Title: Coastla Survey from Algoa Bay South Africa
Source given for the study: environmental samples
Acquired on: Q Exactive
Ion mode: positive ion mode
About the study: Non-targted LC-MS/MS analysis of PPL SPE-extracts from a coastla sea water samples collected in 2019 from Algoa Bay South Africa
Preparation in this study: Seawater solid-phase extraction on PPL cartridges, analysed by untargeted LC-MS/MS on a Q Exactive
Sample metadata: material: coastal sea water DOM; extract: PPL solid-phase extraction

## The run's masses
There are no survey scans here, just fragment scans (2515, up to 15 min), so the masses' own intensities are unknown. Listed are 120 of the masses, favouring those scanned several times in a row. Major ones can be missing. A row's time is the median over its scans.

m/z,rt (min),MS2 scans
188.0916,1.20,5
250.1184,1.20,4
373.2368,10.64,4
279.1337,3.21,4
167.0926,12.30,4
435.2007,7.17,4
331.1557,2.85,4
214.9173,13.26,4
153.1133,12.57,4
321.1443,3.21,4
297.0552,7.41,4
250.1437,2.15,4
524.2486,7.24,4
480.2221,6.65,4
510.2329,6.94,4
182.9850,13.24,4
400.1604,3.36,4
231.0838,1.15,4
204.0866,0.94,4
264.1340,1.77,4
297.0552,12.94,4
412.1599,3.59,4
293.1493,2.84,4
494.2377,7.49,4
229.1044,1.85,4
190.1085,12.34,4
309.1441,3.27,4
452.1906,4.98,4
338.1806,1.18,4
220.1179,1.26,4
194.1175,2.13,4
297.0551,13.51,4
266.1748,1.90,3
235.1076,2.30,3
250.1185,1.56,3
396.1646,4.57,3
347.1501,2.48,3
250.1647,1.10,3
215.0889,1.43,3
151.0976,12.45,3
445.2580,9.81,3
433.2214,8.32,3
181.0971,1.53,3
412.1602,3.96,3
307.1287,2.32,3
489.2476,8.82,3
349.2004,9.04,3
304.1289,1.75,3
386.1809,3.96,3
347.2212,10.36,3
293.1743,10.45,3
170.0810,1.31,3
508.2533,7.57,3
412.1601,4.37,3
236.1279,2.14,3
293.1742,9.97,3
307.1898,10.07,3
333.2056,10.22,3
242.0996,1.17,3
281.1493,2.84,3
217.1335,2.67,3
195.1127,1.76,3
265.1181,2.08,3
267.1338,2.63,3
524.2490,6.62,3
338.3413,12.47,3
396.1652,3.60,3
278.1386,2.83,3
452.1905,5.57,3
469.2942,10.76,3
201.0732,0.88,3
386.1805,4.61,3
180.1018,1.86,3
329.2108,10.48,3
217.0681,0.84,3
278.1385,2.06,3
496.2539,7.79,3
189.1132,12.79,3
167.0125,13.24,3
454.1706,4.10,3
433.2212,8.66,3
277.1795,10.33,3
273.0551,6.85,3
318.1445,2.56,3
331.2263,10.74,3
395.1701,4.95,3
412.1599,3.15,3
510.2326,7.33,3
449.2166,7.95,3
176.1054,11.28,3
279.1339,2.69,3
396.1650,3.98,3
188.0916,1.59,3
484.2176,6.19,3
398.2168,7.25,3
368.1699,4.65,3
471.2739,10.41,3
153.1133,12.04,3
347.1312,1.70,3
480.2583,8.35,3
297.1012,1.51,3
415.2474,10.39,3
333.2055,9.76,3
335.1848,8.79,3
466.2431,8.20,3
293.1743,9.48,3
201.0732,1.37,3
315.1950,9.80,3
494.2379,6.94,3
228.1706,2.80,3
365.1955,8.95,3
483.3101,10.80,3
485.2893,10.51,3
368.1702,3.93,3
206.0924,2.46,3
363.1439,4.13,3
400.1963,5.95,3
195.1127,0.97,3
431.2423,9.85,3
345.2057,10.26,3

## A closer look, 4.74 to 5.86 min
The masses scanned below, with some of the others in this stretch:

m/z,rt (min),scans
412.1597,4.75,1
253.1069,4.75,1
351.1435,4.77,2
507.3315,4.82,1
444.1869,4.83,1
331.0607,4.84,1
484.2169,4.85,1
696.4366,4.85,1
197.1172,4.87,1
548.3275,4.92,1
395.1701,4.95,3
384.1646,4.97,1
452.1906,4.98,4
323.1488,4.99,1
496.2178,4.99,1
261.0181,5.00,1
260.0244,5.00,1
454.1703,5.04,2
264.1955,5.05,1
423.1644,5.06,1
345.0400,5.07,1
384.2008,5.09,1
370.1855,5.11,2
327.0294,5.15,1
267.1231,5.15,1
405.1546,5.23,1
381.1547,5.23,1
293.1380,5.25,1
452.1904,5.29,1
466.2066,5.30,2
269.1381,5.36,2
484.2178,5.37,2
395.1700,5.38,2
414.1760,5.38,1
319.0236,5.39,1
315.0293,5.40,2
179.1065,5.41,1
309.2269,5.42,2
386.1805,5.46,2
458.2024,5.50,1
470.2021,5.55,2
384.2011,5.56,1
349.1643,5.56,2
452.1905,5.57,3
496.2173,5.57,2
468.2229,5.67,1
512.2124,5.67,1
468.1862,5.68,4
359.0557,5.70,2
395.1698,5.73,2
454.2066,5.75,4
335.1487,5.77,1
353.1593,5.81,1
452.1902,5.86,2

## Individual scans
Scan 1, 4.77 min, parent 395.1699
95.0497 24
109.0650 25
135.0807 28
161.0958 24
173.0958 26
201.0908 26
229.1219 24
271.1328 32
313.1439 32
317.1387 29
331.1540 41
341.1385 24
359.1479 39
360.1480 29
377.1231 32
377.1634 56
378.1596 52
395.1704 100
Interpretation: Ion C20H27O8+, likely [M+H]+ of C20H26O8; structure open. (p = 0.97).
Peak formulas, by exact mass:
  m/z 95.0497 C6H7O+
  m/z 109.0650 C7H9O+
  m/z 201.0908 C13H13O2+
  m/z 229.1219 C15H17O2+
  m/z 271.1328 C17H19O3+
  m/z 313.1439 C19H21O4+
  m/z 317.1387 C18H21O5+ loss of C2H6O3
  m/z 331.1540 C19H23O5+ loss of CH2O2 + H2O
  m/z 341.1385 C20H21O5+ loss of 3 H2O
  m/z 395.1704 C20H27O8+ precursor

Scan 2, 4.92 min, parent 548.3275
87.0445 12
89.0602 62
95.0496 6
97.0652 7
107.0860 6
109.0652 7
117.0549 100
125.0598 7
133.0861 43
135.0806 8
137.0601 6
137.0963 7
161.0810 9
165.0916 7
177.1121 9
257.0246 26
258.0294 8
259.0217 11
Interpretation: Tentative composition C23H50NO13+. (p = 0.89).
Chance of each structure for C23H46O13 [M+NH4]+:
  0.37 O=C(O)CCOCCOCCOCCOCCOCCOCCOCCOCCOCCOCCO
  0.16 CC(OCCOCCOCCOCCOCCOCCOCCOCCOCCOCCO)C(=O)O
  0.15 COC(=O)COCCOCCOCCOCCOCCOCCOCCOCCOCCOCCO
  0.32 something else
Peak formulas, by exact mass:
  m/z 87.0445 C4H7O2+
  m/z 89.0602 C4H9O2+
  m/z 95.0496 C6H7O+
  m/z 97.0652 C6H9O+
  m/z 107.0860 C8H11+
  m/z 109.0652 C7H9O+
  m/z 117.0549 C5H9O3+
  m/z 125.0598 C7H9O2+
  m/z 137.0601 C8H9O2+
  m/z 137.0963 C9H13O+
  m/z 161.0810 C7H13O4+
  m/z 165.0916 C10H13O2+
  m/z 177.1121 C8H17O4+

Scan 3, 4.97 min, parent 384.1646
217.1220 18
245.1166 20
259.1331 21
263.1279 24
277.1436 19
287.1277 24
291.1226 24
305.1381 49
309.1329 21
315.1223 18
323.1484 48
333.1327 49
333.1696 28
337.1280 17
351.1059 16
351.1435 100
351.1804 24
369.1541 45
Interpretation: Tentative composition C18H26NO8+. (p = 0.66).
Peak formulas, by exact mass:
  m/z 217.1220 C14H17O2+
  m/z 259.1331 C16H19O3+
  m/z 263.1279 C15H19O4+
  m/z 277.1436 C16H21O4+
  m/z 287.1277 C17H19O4+
  m/z 291.1226 C16H19O5+ loss of C2H7NO3
  m/z 305.1381 C17H21O5+ loss of CH5NO3
  m/z 309.1329 C16H21O6+ loss of C2H5NO2
  m/z 323.1484 C17H23O6+ loss of CH3NO2
  m/z 337.1280 C17H21O7+ loss of CH5NO

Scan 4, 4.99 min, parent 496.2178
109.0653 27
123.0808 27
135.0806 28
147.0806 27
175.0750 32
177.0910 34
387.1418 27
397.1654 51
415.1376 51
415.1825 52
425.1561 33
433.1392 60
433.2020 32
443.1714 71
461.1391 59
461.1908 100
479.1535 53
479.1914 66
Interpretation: Tentative composition C24H34NO10+. (p = 0.57).
Peak formulas, by exact mass:
  m/z 109.0653 C7H9O+
  m/z 147.0806 C10H11O+
  m/z 175.0750 C11H11O2+
  m/z 177.0910 C11H13O2+
  m/z 397.1654 C23H25O6+
  m/z 443.1714 C24H27O8+ loss of 2 H2O + NH3
  m/z 479.1914 C24H31O10+ loss of NH3

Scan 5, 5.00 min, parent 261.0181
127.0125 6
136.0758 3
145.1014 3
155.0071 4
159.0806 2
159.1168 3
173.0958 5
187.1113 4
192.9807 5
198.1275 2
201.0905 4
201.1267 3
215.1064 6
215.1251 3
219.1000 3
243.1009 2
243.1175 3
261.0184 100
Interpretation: Unassigned.

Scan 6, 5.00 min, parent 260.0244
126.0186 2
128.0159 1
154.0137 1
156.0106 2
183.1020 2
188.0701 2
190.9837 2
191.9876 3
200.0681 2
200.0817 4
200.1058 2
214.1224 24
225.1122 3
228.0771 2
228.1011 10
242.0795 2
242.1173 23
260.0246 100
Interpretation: Low-mass fragments fit 154.0137 C6H4NO4+.

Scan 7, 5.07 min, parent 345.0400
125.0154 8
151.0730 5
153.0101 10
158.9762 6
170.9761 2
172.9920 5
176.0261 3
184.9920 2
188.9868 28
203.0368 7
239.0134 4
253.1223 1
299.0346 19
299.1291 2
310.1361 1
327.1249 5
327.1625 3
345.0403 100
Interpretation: [M+H]+ of C14H14Cl2N2O4; a weak lead is O=C(O)C(O)COC(Cn1ccnc1)c1ccc(Cl)cc1Cl or something close to it. (p = 0.50).
Peak formulas, by exact mass:
  m/z 125.0154 C7H6Cl+
  m/z 153.0101 C8H6ClO+
  m/z 158.9762 C7H5Cl2+
  m/z 170.9761 C8H5Cl2+
  m/z 172.9920 C8H7Cl2+
  m/z 176.0261 C10H7ClN+
  m/z 184.9920 C9H7Cl2+
  m/z 188.9868 C8H7Cl2O+
  m/z 203.0368 C11H8ClN2+
  m/z 239.0134 C11H9Cl2N2+
  m/z 299.0346 C13H13Cl2N2O2+ loss of CH2O2
  m/z 345.0403 C14H15Cl2N2O4+ precursor

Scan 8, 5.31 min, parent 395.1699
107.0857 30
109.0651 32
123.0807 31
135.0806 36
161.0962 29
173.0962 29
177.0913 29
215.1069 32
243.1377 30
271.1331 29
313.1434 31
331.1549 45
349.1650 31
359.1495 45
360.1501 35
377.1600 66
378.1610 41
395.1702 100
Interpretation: Ion formula C20H27O8+; adduct and structure open. (p = 1.00).
Peak formulas, by exact mass:
  m/z 107.0857 C8H11+
  m/z 109.0651 C7H9O+
  m/z 177.0913 C11H13O2+
  m/z 215.1069 C14H15O2+
  m/z 243.1377 C16H19O2+
  m/z 271.1331 C17H19O3+
  m/z 313.1434 C19H21O4+
  m/z 331.1549 C19H23O5+ loss of CH2O2 + H2O
  m/z 349.1650 C19H25O6+ loss of CH2O2
  m/z 359.1495 C20H23O6+ loss of 2 H2O
  m/z 377.1600 C20H25O7+ loss of H2O
  m/z 395.1702 C20H27O8+ precursor

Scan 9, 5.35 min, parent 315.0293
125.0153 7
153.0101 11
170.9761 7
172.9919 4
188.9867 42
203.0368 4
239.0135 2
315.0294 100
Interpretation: Ion C13H13Cl2N2O3+, likely [M+H]+ of C13H12Cl2N2O3; structure open. (p = 0.98). Likely class: Benzene and substituted derivatives.
Chance of each structure for C13H12Cl2N2O3 [M+H]+:
  0.17 O=C(CO)OC(Cn1ccnc1)c1ccc(Cl)cc1Cl (in silico)
  0.08 2-[1-(2,4-dichlorophenyl)-2-imidazol-1-ylethoxy]acetic acid, O=C(O)COC(Cn1ccnc1)c1ccc(Cl)cc1Cl
  0.75 something else
Peak formulas, by exact mass:
  m/z 125.0153 C7H6Cl+
  m/z 153.0101 C8H6ClO+
  m/z 170.9761 C8H5Cl2+
  m/z 172.9919 C8H7Cl2+
  m/z 188.9867 C8H7Cl2O+
  m/z 203.0368 C11H8ClN2+
  m/z 239.0135 C11H9Cl2N2+ loss of C2H4O3
  m/z 315.0294 C13H13Cl2N2O3+ precursor

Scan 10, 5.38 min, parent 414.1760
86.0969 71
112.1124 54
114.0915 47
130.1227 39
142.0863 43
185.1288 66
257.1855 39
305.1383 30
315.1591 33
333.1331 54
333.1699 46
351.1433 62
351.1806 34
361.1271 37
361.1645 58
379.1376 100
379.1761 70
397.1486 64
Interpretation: Ion formula C19H28NO9+; adduct and structure open. (p = 0.99).
Peak formulas, by exact mass:
  m/z 305.1383 C17H21O5+
  m/z 333.1331 C18H21O6+
  m/z 351.1433 C18H23O7+ loss of CH5NO2

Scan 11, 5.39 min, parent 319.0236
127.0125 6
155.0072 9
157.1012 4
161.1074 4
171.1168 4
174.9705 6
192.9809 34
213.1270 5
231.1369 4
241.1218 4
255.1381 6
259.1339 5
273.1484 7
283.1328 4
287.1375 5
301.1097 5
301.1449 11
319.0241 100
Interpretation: No confident match or formula.

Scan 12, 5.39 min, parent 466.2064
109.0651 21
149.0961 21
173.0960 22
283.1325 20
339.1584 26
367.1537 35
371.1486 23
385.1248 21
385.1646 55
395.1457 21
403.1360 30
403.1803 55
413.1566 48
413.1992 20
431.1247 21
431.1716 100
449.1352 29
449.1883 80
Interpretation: Ion C23H32NO9+, likely [M+NH4]+ of C23H28O9; structure open. (p = 0.95).
Peak formulas, by exact mass:
  m/z 109.0651 C7H9O+
  m/z 283.1325 C18H19O3+
  m/z 367.1537 C22H23O5+
  m/z 371.1486 C21H23O6+
  m/z 385.1646 C22H25O6+
  m/z 431.1716 C23H27O8+ loss of H2O + NH3

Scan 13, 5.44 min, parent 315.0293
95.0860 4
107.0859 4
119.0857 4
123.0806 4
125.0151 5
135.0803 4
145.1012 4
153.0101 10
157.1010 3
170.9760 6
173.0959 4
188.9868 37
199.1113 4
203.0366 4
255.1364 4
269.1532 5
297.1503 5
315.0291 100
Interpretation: Ion C13H13Cl2N2O3+, likely [M+H]+ of C13H12Cl2N2O3; structure open. (p = 0.91). Likely class: Benzene and substituted derivatives. This scan alone may not settle the call.
Chance of each structure for C13H12Cl2N2O3 [M+H]+:
  0.16 O=C(CO)OC(Cn1ccnc1)c1ccc(Cl)cc1Cl (in silico)
  0.07 2-[1-(2,4-dichlorophenyl)-2-imidazol-1-ylethoxy]acetic acid, O=C(O)COC(Cn1ccnc1)c1ccc(Cl)cc1Cl
  0.77 something else
Peak formulas, by exact mass:
  m/z 95.0860 C7H11+
  m/z 107.0859 C8H11+
  m/z 119.0857 C9H11+
  m/z 125.0151 C7H6Cl+
  m/z 153.0101 C8H6ClO+
  m/z 170.9760 C8H5Cl2+
  m/z 188.9868 C8H7Cl2O+
  m/z 203.0366 C11H8ClN2+
  m/z 315.0291 C13H13Cl2N2O3+ precursor

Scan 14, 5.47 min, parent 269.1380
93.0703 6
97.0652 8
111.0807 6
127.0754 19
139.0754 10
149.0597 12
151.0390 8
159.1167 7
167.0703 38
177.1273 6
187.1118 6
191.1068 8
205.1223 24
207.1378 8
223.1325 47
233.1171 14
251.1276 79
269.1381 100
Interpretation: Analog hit: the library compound | CC(C(=O)O)=C1CCC2(C)CCC(O)C(C)C2C1=O | [M+H]+ | delta +1.9793 | +O -CH2. That gives C14H20O5 ([M+H]+). The link is tentative.
Peak formulas, by exact mass:
  m/z 93.0703 C7H9+
  m/z 97.0652 C6H9O+
  m/z 111.0807 C7H11O+
  m/z 127.0754 C7H11O2+
  m/z 139.0754 C8H11O2+
  m/z 149.0597 C9H9O2+
  m/z 177.1273 C12H17O+ loss of C2H4O4
  m/z 191.1068 C12H15O2+ loss of C2H6O3
  m/z 205.1223 C13H17O2+ loss of CH2O2 + H2O
  m/z 207.1378 C13H19O2+ loss of CH2O3
  m/z 223.1325 C13H19O3+ loss of CH2O2
  m/z 233.1171 C14H17O3+ loss of 2 H2O
  m/z 251.1276 C14H19O4+ loss of H2O
  m/z 269.1381 C14H21O5+ precursor

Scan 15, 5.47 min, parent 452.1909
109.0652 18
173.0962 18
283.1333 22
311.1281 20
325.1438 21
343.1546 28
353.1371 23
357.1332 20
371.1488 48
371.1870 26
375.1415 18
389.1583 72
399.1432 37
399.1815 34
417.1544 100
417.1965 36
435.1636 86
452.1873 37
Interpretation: Ion C22H30NO9+, likely [M+NH4]+ of C22H26O9; structure open. This scan alone may not settle the call. (p = 0.77).
Peak formulas, by exact mass:
  m/z 109.0652 C7H9O+
  m/z 283.1333 C18H19O3+
  m/z 311.1281 C19H19O4+
  m/z 325.1438 C20H21O4+
  m/z 343.1546 C20H23O5+
  m/z 357.1332 C20H21O6+
  m/z 371.1488 C21H23O6+
  m/z 399.1432 C22H23O7+ loss of 2 H2O + NH3
  m/z 417.1544 C22H25O8+ loss of H2O + NH3
  m/z 452.1873 C22H30NO9+ precursor

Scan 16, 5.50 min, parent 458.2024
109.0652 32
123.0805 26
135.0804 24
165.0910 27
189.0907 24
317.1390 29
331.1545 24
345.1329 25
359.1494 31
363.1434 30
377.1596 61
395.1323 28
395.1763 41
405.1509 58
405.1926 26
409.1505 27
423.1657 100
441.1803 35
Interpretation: Ion C21H32NO10+, likely [M+NH4]+ of C21H28O10; structure open. (p = 0.95).
Peak formulas, by exact mass:
  m/z 109.0652 C7H9O+
  m/z 165.0910 C10H13O2+
  m/z 189.0907 C12H13O2+
  m/z 317.1390 C18H21O5+
  m/z 331.1545 C19H23O5+
  m/z 345.1329 C19H21O6+
  m/z 359.1494 C20H23O6+
  m/z 363.1434 C19H23O7+
  m/z 377.1596 C20H25O7+
  m/z 409.1505 C20H25O9+
  m/z 423.1657 C21H27O9+ loss of H2O + NH3

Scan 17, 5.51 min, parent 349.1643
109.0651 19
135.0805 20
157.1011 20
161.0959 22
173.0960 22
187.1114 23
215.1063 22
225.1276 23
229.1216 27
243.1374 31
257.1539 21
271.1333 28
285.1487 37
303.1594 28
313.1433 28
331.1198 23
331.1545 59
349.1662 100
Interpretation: Ion C19H25O6+, likely [M+H]+ of C19H24O6; structure open. (p = 0.88).
Peak formulas, by exact mass:
  m/z 109.0651 C7H9O+
  m/z 215.1063 C14H15O2+
  m/z 225.1276 C16H17O+
  m/z 257.1539 C17H21O2+ loss of C2H4O4
  m/z 271.1333 C17H19O3+ loss of C2H6O3
  m/z 285.1487 C18H21O3+ loss of CH2O2 + H2O
  m/z 303.1594 C18H23O4+ loss of CH2O2
  m/z 313.1433 C19H21O4+ loss of 2 H2O
  m/z 331.1545 C19H23O5+ loss of H2O
  m/z 349.1662 C19H25O6+ precursor

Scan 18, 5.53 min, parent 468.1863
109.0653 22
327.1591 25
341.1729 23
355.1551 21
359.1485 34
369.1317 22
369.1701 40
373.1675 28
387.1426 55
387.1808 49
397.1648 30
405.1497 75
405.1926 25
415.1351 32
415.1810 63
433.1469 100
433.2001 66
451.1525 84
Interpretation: Tentative composition C22H30NO10+.

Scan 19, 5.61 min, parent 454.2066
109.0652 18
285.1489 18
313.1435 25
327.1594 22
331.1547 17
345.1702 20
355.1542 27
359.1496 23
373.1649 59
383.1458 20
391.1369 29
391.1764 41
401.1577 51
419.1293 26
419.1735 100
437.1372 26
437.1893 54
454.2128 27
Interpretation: Ion C22H32NO9+, likely [M+NH4]+ of C22H28O9; structure open. (p = 0.93). Likely class: Prenol lipids.
Peak formulas, by exact mass:
  m/z 109.0652 C7H9O+
  m/z 285.1489 C18H21O3+
  m/z 313.1435 C19H21O4+
  m/z 327.1594 C20H23O4+
  m/z 331.1547 C19H23O5+
  m/z 345.1702 C20H25O5+
  m/z 355.1542 C21H23O5+
  m/z 359.1496 C20H23O6+
  m/z 373.1649 C21H25O6+
  m/z 391.1764 C21H27O7+ loss of CH5NO2
  m/z 454.2128 C22H32NO9+ precursor

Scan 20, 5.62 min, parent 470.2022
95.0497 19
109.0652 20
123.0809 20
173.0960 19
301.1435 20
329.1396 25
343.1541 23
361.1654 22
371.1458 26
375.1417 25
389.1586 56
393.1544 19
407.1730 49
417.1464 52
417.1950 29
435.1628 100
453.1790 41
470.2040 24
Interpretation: Ion C22H32NO10+, likely [M+NH4]+ of C22H28O10; structure open. (p = 0.95).
Peak formulas, by exact mass:
  m/z 95.0497 C6H7O+
  m/z 109.0652 C7H9O+
  m/z 301.1435 C18H21O4+
  m/z 329.1396 C19H21O5+
  m/z 343.1541 C20H23O5+
  m/z 361.1654 C20H25O6+
  m/z 393.1544 C20H25O8+ loss of C2H7NO2
  m/z 470.2040 C22H32NO10+ precursor

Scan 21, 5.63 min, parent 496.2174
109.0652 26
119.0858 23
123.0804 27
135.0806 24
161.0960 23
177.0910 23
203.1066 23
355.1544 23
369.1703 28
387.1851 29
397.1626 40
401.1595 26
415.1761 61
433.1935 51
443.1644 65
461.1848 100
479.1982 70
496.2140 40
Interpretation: Ion formula C24H34NO10+; adduct and structure open. (p = 0.99).
Peak formulas, by exact mass:
  m/z 109.0652 C7H9O+
  m/z 119.0858 C9H11+
  m/z 177.0910 C11H13O2+
  m/z 203.1066 C13H15O2+
  m/z 355.1544 C21H23O5+
  m/z 369.1703 C22H25O5+
  m/z 401.1595 C22H25O7+
  m/z 415.1761 C23H27O7+
  m/z 433.1935 C19H31NO10+•
  m/z 496.2140 C24H34NO10+ precursor

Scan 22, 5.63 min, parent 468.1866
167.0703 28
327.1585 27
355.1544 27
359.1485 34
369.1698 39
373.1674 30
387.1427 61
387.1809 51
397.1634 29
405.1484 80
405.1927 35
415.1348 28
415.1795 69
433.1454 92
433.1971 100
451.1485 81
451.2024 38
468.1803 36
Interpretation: Tentative composition C22H30NO10+. This scan alone may not settle the call.

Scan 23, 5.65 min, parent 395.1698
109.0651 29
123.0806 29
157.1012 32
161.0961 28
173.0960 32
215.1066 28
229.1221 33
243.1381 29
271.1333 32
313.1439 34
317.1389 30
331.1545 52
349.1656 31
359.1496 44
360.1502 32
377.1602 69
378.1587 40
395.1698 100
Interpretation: Ion formula C20H27O8+; adduct and structure open. (p = 1.00).
Peak formulas, by exact mass:
  m/z 109.0651 C7H9O+
  m/z 215.1066 C14H15O2+
  m/z 229.1221 C15H17O2+
  m/z 243.1381 C16H19O2+
  m/z 271.1333 C17H19O3+
  m/z 313.1439 C19H21O4+
  m/z 317.1389 C18H21O5+ loss of C2H6O3
  m/z 331.1545 C19H23O5+ loss of CH2O2 + H2O
  m/z 349.1656 C19H25O6+ loss of CH2O2
  m/z 359.1496 C20H23O6+ loss of 2 H2O
  m/z 377.1602 C20H25O7+ loss of H2O
  m/z 395.1698 C20H27O8+ precursor

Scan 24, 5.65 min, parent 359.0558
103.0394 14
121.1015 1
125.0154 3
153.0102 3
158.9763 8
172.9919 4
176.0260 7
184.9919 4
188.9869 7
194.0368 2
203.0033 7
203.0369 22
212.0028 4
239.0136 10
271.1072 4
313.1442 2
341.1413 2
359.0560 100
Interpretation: Ion C15H17Cl2N2O4+, likely [M+H]+ of C15H16Cl2N2O4; structure open. (p = 0.88).
Peak formulas, by exact mass:
  m/z 103.0394 C4H7O3+
  m/z 125.0154 C7H6Cl+
  m/z 153.0102 C8H6ClO+
  m/z 158.9763 C7H5Cl2+
  m/z 172.9919 C8H7Cl2+
  m/z 176.0260 C10H7ClN+
  m/z 184.9919 C9H7Cl2+
  m/z 188.9869 C8H7Cl2O+
  m/z 194.0368 C10H9ClNO+
  m/z 203.0033 C9H9Cl2O+
  m/z 203.0369 C11H8ClN2+
  m/z 212.0028 C10H8Cl2N+
  m/z 239.0136 C11H9Cl2N2+
  m/z 359.0560 C15H17Cl2N2O4+ precursor

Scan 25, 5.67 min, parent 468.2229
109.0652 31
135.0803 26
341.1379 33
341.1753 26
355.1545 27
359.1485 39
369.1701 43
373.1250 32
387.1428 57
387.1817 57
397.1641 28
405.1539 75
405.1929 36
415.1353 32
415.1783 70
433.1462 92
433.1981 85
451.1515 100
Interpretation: Ion formula C23H34NO9+; adduct and structure open. This scan alone may not settle the call. (p = 0.93).
Peak formulas, by exact mass:
  m/z 109.0652 C7H9O+
  m/z 341.1379 C20H21O5+
  m/z 341.1753 C21H25O4+
  m/z 355.1545 C21H23O5+
  m/z 359.1485 C20H23O6+
  m/z 369.1701 C22H25O5+
  m/z 387.1817 C22H27O6+
  m/z 397.1641 C23H25O6+
  m/z 405.1539 C21H25O8+
  m/z 405.1929 C22H29O7+ loss of CH5NO2

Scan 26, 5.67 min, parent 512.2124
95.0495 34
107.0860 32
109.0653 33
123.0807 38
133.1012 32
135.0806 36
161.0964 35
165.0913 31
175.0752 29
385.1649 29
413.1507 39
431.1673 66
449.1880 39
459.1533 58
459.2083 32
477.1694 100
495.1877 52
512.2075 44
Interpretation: Losses from the precursor: NH3 to 495.1877. Low-mass fragments fit 109.0653 C7H9O+, 107.0860 C8H11+, 95.0495 C6H7O+.

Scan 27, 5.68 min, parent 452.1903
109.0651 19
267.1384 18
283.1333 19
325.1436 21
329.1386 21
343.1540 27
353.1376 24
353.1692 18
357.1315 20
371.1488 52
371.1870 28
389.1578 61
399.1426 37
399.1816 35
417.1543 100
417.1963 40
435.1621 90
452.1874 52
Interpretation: Losses from the precursor: H2O + NH3 to 417.1543. Low-mass fragments fit 109.0651 C7H9O+.

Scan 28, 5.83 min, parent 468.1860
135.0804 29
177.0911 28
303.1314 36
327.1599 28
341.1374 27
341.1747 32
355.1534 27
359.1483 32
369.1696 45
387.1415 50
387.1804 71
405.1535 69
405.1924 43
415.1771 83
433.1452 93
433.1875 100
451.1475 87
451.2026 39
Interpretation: Tentative composition C22H30NO10+.

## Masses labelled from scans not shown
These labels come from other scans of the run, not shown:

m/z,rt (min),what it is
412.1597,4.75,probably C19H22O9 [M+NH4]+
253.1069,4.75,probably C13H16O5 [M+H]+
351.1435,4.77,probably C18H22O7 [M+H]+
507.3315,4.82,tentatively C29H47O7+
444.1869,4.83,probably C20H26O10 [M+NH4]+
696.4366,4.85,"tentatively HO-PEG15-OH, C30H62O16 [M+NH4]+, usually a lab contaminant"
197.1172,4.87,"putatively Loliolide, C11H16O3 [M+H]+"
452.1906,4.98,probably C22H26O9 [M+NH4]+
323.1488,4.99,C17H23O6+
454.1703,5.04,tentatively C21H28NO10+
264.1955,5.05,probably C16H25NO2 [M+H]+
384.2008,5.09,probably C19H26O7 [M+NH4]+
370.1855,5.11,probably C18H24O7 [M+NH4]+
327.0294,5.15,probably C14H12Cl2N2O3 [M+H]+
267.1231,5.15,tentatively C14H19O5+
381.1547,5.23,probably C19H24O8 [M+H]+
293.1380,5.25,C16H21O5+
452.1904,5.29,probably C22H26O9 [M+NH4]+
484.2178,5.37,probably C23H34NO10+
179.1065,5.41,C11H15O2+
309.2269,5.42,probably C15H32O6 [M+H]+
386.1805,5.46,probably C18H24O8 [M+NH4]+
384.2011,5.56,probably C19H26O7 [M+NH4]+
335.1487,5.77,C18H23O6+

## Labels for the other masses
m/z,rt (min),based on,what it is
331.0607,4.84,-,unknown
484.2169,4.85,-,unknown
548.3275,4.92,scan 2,tentatively C23H50NO13+
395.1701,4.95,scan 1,probably C20H26O8 [M+H]+
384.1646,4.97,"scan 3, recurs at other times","tentatively C18H26NO8+ (perhaps background, or a peak's tail)"
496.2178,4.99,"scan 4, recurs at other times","tentatively C24H34NO10+ (perhaps background, or a peak's tail)"
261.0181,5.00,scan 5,unknown
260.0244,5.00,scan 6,unknown
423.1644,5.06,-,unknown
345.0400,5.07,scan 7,"tentatively O=C(O)C(O)COC(Cn1ccnc1)c1ccc(Cl)cc1Cl or an isomer, C14H14Cl2N2O4 [M+H]+"
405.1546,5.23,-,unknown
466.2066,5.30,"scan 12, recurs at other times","probably C23H28O9 [M+NH4]+ (perhaps background, or a peak's tail)"
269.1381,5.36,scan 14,probably C14H20O5 [M+H]+
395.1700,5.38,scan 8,C20H27O8+
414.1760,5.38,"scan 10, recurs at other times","C19H28NO9+ (perhaps background, or a peak's tail)"
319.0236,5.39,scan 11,unknown
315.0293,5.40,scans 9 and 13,probably C13H12Cl2N2O3 [M+H]+
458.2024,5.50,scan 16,probably C21H28O10 [M+NH4]+
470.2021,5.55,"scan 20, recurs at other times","probably C22H28O10 [M+NH4]+ (perhaps background, or a peak's tail)"
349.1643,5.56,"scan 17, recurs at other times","probably C19H24O6 [M+H]+ (perhaps background, or a peak's tail)"
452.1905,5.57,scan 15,probably C22H26O9 [M+NH4]+
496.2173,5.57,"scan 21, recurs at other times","C24H34NO10+ (perhaps background, or a peak's tail)"
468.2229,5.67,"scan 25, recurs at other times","probably C23H34NO9+ (perhaps background, or a peak's tail)"
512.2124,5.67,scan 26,unknown
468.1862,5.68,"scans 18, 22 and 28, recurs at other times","tentatively C22H30NO10+ (perhaps background, or a peak's tail)"
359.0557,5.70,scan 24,probably C15H16Cl2N2O4 [M+H]+
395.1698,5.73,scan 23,C20H27O8+
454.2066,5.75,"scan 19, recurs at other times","probably C22H28O9 [M+NH4]+ (perhaps background, or a peak's tail)"
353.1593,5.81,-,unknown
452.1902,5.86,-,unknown